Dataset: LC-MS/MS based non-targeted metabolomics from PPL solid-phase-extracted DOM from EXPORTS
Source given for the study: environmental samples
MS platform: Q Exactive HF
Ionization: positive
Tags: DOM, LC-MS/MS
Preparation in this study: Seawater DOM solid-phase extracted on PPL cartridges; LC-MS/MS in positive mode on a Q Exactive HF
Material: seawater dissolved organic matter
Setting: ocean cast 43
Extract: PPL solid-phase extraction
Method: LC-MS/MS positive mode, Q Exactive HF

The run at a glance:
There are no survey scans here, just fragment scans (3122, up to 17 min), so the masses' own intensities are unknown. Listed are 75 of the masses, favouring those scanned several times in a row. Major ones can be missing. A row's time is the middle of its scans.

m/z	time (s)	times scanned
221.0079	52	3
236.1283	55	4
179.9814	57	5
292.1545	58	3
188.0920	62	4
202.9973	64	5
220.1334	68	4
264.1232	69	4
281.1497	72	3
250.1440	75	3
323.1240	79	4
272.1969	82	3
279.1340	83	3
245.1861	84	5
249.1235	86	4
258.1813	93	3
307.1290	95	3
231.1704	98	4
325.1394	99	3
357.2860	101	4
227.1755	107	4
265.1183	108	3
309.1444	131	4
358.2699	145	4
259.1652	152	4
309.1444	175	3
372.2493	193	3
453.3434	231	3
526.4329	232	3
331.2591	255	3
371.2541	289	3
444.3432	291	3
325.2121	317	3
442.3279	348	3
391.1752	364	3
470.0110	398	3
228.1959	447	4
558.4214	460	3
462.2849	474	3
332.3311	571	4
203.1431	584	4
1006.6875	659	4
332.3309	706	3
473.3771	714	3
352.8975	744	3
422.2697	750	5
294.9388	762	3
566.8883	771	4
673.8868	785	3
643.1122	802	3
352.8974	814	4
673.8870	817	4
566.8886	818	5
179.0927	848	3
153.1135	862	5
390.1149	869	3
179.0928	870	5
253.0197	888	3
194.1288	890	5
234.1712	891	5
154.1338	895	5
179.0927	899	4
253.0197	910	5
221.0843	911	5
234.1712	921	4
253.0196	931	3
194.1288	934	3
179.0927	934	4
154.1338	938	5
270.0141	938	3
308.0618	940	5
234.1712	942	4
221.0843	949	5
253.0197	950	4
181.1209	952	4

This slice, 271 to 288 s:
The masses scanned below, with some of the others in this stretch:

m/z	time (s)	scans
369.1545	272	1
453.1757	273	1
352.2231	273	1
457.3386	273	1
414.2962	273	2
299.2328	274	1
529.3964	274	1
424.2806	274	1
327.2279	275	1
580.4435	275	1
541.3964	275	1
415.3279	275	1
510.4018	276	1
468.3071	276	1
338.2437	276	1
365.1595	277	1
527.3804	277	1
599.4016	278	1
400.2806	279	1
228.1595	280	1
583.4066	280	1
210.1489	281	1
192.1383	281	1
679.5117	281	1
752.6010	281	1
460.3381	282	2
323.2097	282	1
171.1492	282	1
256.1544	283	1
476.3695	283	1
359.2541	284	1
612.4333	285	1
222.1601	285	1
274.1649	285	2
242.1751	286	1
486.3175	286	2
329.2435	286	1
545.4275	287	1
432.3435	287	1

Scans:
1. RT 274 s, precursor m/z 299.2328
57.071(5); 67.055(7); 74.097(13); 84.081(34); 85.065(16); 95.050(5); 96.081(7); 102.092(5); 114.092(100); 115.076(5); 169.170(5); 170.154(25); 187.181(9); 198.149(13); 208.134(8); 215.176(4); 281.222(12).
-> C16H31N2O3+; most likely C16H30N2O3 as [M+H]+. No structure assigned.
Peaks: 215.176: C11H23N2O2+ | 198.149: C11H20NO2+ | 187.181: C10H23N2O+ | 170.154: C10H20NO+ | 169.170: C10H21N2+ | 115.076: C6H11O2+ | 114.092: C6H12NO+ | 102.092: C5H12NO+ | 96.081: C6H10N+ | 95.050: C6H7O+ | 85.065: C5H9O+ | 84.081: C5H10N+ | 74.097: C4H12N+ | 67.055: C5H7+ | 57.071: C4H9+

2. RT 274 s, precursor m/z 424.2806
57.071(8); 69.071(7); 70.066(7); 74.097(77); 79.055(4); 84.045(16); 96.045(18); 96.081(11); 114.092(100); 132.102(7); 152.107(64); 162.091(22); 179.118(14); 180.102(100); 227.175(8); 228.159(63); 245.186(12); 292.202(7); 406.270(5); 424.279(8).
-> The ion is C22H38N3O5+.
Peaks: 424.279: precursor | 406.270: C22H36N3O4+ | 245.186: C12H25N2O3+ | 228.159: C12H22NO3+ | 180.102: C10H14NO2+ | 179.118: C10H15N2O+ | 162.091: C10H12NO+ | 152.107: C9H14NO+ | 132.102: C6H14NO2+ | 114.092: C6H12NO+ | 96.081: C6H10N+ | 96.045: C5H6NO+ | 84.045: C4H6NO+ | 79.055: C6H7+ | 74.097: C4H12N+ | 70.066: C4H8N+ | 69.071: C5H9+ | 57.071: C4H9+

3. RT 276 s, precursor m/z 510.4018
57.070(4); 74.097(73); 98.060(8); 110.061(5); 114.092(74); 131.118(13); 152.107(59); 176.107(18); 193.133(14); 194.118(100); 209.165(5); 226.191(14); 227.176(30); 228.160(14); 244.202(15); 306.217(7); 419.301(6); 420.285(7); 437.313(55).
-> Small ions: 152.107 C9H14NO+, 131.118 C6H15N2O+, 114.092 C6H12NO+, 110.061 C6H8NO+, 98.060 C5H8NO+, 74.097 C4H12N+.

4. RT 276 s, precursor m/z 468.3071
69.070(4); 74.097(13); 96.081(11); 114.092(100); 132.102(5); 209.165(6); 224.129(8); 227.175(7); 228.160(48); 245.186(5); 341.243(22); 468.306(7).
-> The ion is C24H42N3O6+. Possibly formed in the source.
Peaks: 468.306: precursor | 245.186: C12H25N2O3+ | 228.160: C12H22NO3+ | 227.175: C12H23N2O2+ | 224.129: C12H18NO3+ | 132.102: C6H14NO2+ | 114.092: C6H12NO+ | 96.081: C6H10N+ | 74.097: C4H12N+ | 69.070: C5H9+

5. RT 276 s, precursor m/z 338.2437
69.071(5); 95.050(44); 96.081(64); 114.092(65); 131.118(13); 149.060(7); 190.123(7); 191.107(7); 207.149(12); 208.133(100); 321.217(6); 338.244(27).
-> The ion is C18H32N3O3+.
Peaks: 338.244: precursor | 208.133: C12H18NO2+ | 207.149: C12H19N2O+ | 191.107: C12H15O2+ | 190.123: C12H16NO+ | 149.060: C9H9O2+ | 131.118: C6H15N2O+ | 114.092: C6H12NO+ | 96.081: C6H10N+ | 95.050: C6H7O+ | 69.071: C5H9+

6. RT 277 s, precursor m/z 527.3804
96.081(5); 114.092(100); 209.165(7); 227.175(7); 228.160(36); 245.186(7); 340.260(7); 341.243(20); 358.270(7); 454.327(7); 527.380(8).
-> C27H51N4O6+; most likely C27H50N4O6 as [M+H]+. No structure assigned.
Possible structures for C27H50N4O6 [M+H]+ (probability): CCC(=O)NCCCCCC(=O)NCCCCCC(=O)NCCCCCC(=O)NCCCCCC(=O)O (in silico) (22%) | other (78%)
Peaks: 527.380: precursor | 245.186: C12H25N2O3+ | 228.160: C12H22NO3+ | 227.175: C12H23N2O2+ | 209.165: C12H21N2O+ | 114.092: C6H12NO+ | 96.081: C6H10N+

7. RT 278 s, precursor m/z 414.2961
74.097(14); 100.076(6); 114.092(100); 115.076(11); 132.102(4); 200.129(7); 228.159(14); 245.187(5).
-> C21H40N3O5+; most likely C21H39N3O5 as [M+H]+. No structure assigned.
Peaks: 245.187: C12H25N2O3+ | 228.159: C12H22NO3+ | 200.129: C10H18NO3+ | 132.102: C6H14NO2+ | 115.076: C6H11O2+ | 114.092: C6H12NO+ | 100.076: C5H10NO+ | 74.097: C4H12N+

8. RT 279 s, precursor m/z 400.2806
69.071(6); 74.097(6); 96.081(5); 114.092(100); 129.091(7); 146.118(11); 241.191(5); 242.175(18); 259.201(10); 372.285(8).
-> C20H38N3O5+; most likely C20H37N3O5 as [M+H]+. No structure assigned.
Possible structures for C20H37N3O5 [M+H]+ (probability): COC(=O)CCCCCNC(=O)CCCCCNC(=O)CCCCCNC=O (in silico) (17%) | other (83%)
Peaks: 242.175: C13H24NO3+ | 241.191: C13H25N2O2+ | 146.118: C7H16NO2+ | 129.091: C7H13O2+ | 114.092: C6H12NO+ | 96.081: C6H10N+ | 74.097: C4H12N+ | 69.071: C5H9+

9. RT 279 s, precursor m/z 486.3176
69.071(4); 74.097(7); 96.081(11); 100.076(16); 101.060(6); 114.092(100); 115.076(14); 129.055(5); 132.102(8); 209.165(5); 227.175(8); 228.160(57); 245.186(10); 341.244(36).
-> The ion is C24H44N3O7+. Possibly formed in the source.
Peaks: 245.186: C12H25N2O3+ | 228.160: C12H22NO3+ | 227.175: C12H23N2O2+ | 209.165: C12H21N2O+ | 132.102: C6H14NO2+ | 129.055: C6H9O3+ | 115.076: C6H11O2+ | 114.092: C6H12NO+ | 101.060: C5H9O2+ | 100.076: C5H10NO+ | 96.081: C6H10N+ | 74.097: C4H12N+ | 69.071: C5H9+

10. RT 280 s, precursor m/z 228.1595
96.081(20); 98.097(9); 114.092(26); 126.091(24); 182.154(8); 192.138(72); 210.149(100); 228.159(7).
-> The ion is C12H22NO3+. Possibly formed in the source.
Peaks: 228.159: precursor | 210.149: C12H20NO2+ | 192.138: C12H18NO+ | 182.154: C11H20NO+ | 126.091: C7H12NO+ | 114.092: C6H12NO+ | 98.097: C6H12N+ | 96.081: C6H10N+

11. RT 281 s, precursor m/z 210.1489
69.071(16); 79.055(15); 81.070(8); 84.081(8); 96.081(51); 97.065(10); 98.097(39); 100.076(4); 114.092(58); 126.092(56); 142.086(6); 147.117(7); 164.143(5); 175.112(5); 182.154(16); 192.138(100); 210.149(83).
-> The ion is C12H20NO2+. Possibly formed in the source.
Peaks: 210.149: precursor | 192.138: C12H18NO+ | 182.154: C11H20NO+ | 175.112: C12H15O+ | 164.143: C11H18N+ | 147.117: C11H15+ | 142.086: C7H12NO2+ | 126.092: C7H12NO+ | 114.092: C6H12NO+ | 100.076: C5H10NO+ | 98.097: C6H12N+ | 97.065: C6H9O+ | 96.081: C6H10N+ | 84.081: C5H10N+ | 81.070: C6H9+ | 79.055: C6H7+ | 69.071: C5H9+

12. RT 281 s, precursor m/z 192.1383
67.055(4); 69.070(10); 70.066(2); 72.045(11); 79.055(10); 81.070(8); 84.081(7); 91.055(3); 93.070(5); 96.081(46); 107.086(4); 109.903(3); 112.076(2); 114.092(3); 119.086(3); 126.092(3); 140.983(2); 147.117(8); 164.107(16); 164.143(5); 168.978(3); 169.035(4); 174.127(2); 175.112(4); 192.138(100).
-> The ion is C12H18NO+.
Peaks: 192.138: precursor | 175.112: C12H15O+ | 164.143: C11H18N+ | 164.107: C10H14NO+ | 147.117: C11H15+ | 126.092: C7H12NO+ | 119.086: C9H11+ | 114.092: C6H12NO+ | 112.076: C6H10NO+ | 107.086: C8H11+ | 96.081: C6H10N+ | 93.070: C7H9+ | 91.055: C7H7+ | 84.081: C5H10N+ | 81.070: C6H9+ | 79.055: C6H7+ | 72.045: C3H6NO+ | 70.066: C4H8N+ | 69.070: C5H9+ | 67.055: C5H7+

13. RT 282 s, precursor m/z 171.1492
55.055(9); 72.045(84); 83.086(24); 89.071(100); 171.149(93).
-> C9H19N2O+; most likely C9H18N2O as [M+H]+. No structure assigned.
Possible structures for C9H18N2O [M+H]+ (probability): 3-Cyclohexyl-1,1-dimethylurea, CN(C)C(=O)NC1CCCCC1 (14%) | other (86%)
Peaks: 171.149: precursor | 89.071: C3H9N2O+ | 83.086: C6H11+ | 72.045: C3H6NO+ | 55.055: C4H7+

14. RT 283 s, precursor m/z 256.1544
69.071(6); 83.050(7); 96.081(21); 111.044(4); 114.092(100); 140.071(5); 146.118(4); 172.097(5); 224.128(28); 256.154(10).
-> The ion is C13H22NO4+.
Peaks: 256.154: precursor | 224.128: C12H18NO3+ | 172.097: C8H14NO3+ | 146.118: C7H16NO2+ | 140.071: C7H10NO2+ | 114.092: C6H12NO+ | 111.044: C6H7O2+ | 96.081: C6H10N+ | 83.050: C5H7O+ | 69.071: C5H9+

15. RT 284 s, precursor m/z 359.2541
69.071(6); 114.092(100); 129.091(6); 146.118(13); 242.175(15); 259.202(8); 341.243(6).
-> C18H35N2O5+; most likely C18H34N2O5 as [M+H]+. No structure assigned.
Peaks: 259.202: C13H27N2O3+ | 242.175: C13H24NO3+ | 146.118: C7H16NO2+ | 129.091: C7H13O2+ | 114.092: C6H12NO+ | 69.071: C5H9+

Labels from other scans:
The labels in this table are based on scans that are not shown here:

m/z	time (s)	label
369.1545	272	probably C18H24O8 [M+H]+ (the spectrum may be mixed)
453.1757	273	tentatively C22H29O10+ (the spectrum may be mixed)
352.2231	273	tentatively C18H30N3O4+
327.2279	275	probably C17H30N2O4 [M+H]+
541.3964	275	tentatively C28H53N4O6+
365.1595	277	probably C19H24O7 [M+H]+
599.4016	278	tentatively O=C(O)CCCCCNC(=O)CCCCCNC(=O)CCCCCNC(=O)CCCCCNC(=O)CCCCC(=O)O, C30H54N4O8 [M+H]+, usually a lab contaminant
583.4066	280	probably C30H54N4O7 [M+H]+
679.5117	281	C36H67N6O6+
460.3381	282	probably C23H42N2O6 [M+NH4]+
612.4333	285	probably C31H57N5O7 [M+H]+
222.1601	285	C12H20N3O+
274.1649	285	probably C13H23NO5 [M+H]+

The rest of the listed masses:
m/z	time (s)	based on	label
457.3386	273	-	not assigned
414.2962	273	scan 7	probably C21H39N3O5 [M+H]+
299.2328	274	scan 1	probably C16H30N2O3 [M+H]+
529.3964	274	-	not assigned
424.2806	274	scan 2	C22H38N3O5+
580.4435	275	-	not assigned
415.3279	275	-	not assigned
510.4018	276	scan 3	not assigned
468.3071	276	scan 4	C24H42N3O6+
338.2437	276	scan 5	C18H32N3O3+
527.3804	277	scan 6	probably C27H50N4O6 [M+H]+
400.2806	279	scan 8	probably C20H37N3O5 [M+H]+
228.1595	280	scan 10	C12H22NO3+
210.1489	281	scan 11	C12H20NO2+
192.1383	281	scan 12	C12H18NO+
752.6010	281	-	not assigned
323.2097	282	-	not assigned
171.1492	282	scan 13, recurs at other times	probably C9H18N2O [M+H]+ (perhaps background, or a peak's tail)
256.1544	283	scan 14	C13H22NO4+
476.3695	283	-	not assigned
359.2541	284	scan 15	probably C18H34N2O5 [M+H]+
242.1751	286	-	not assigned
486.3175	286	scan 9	C24H44N3O7+
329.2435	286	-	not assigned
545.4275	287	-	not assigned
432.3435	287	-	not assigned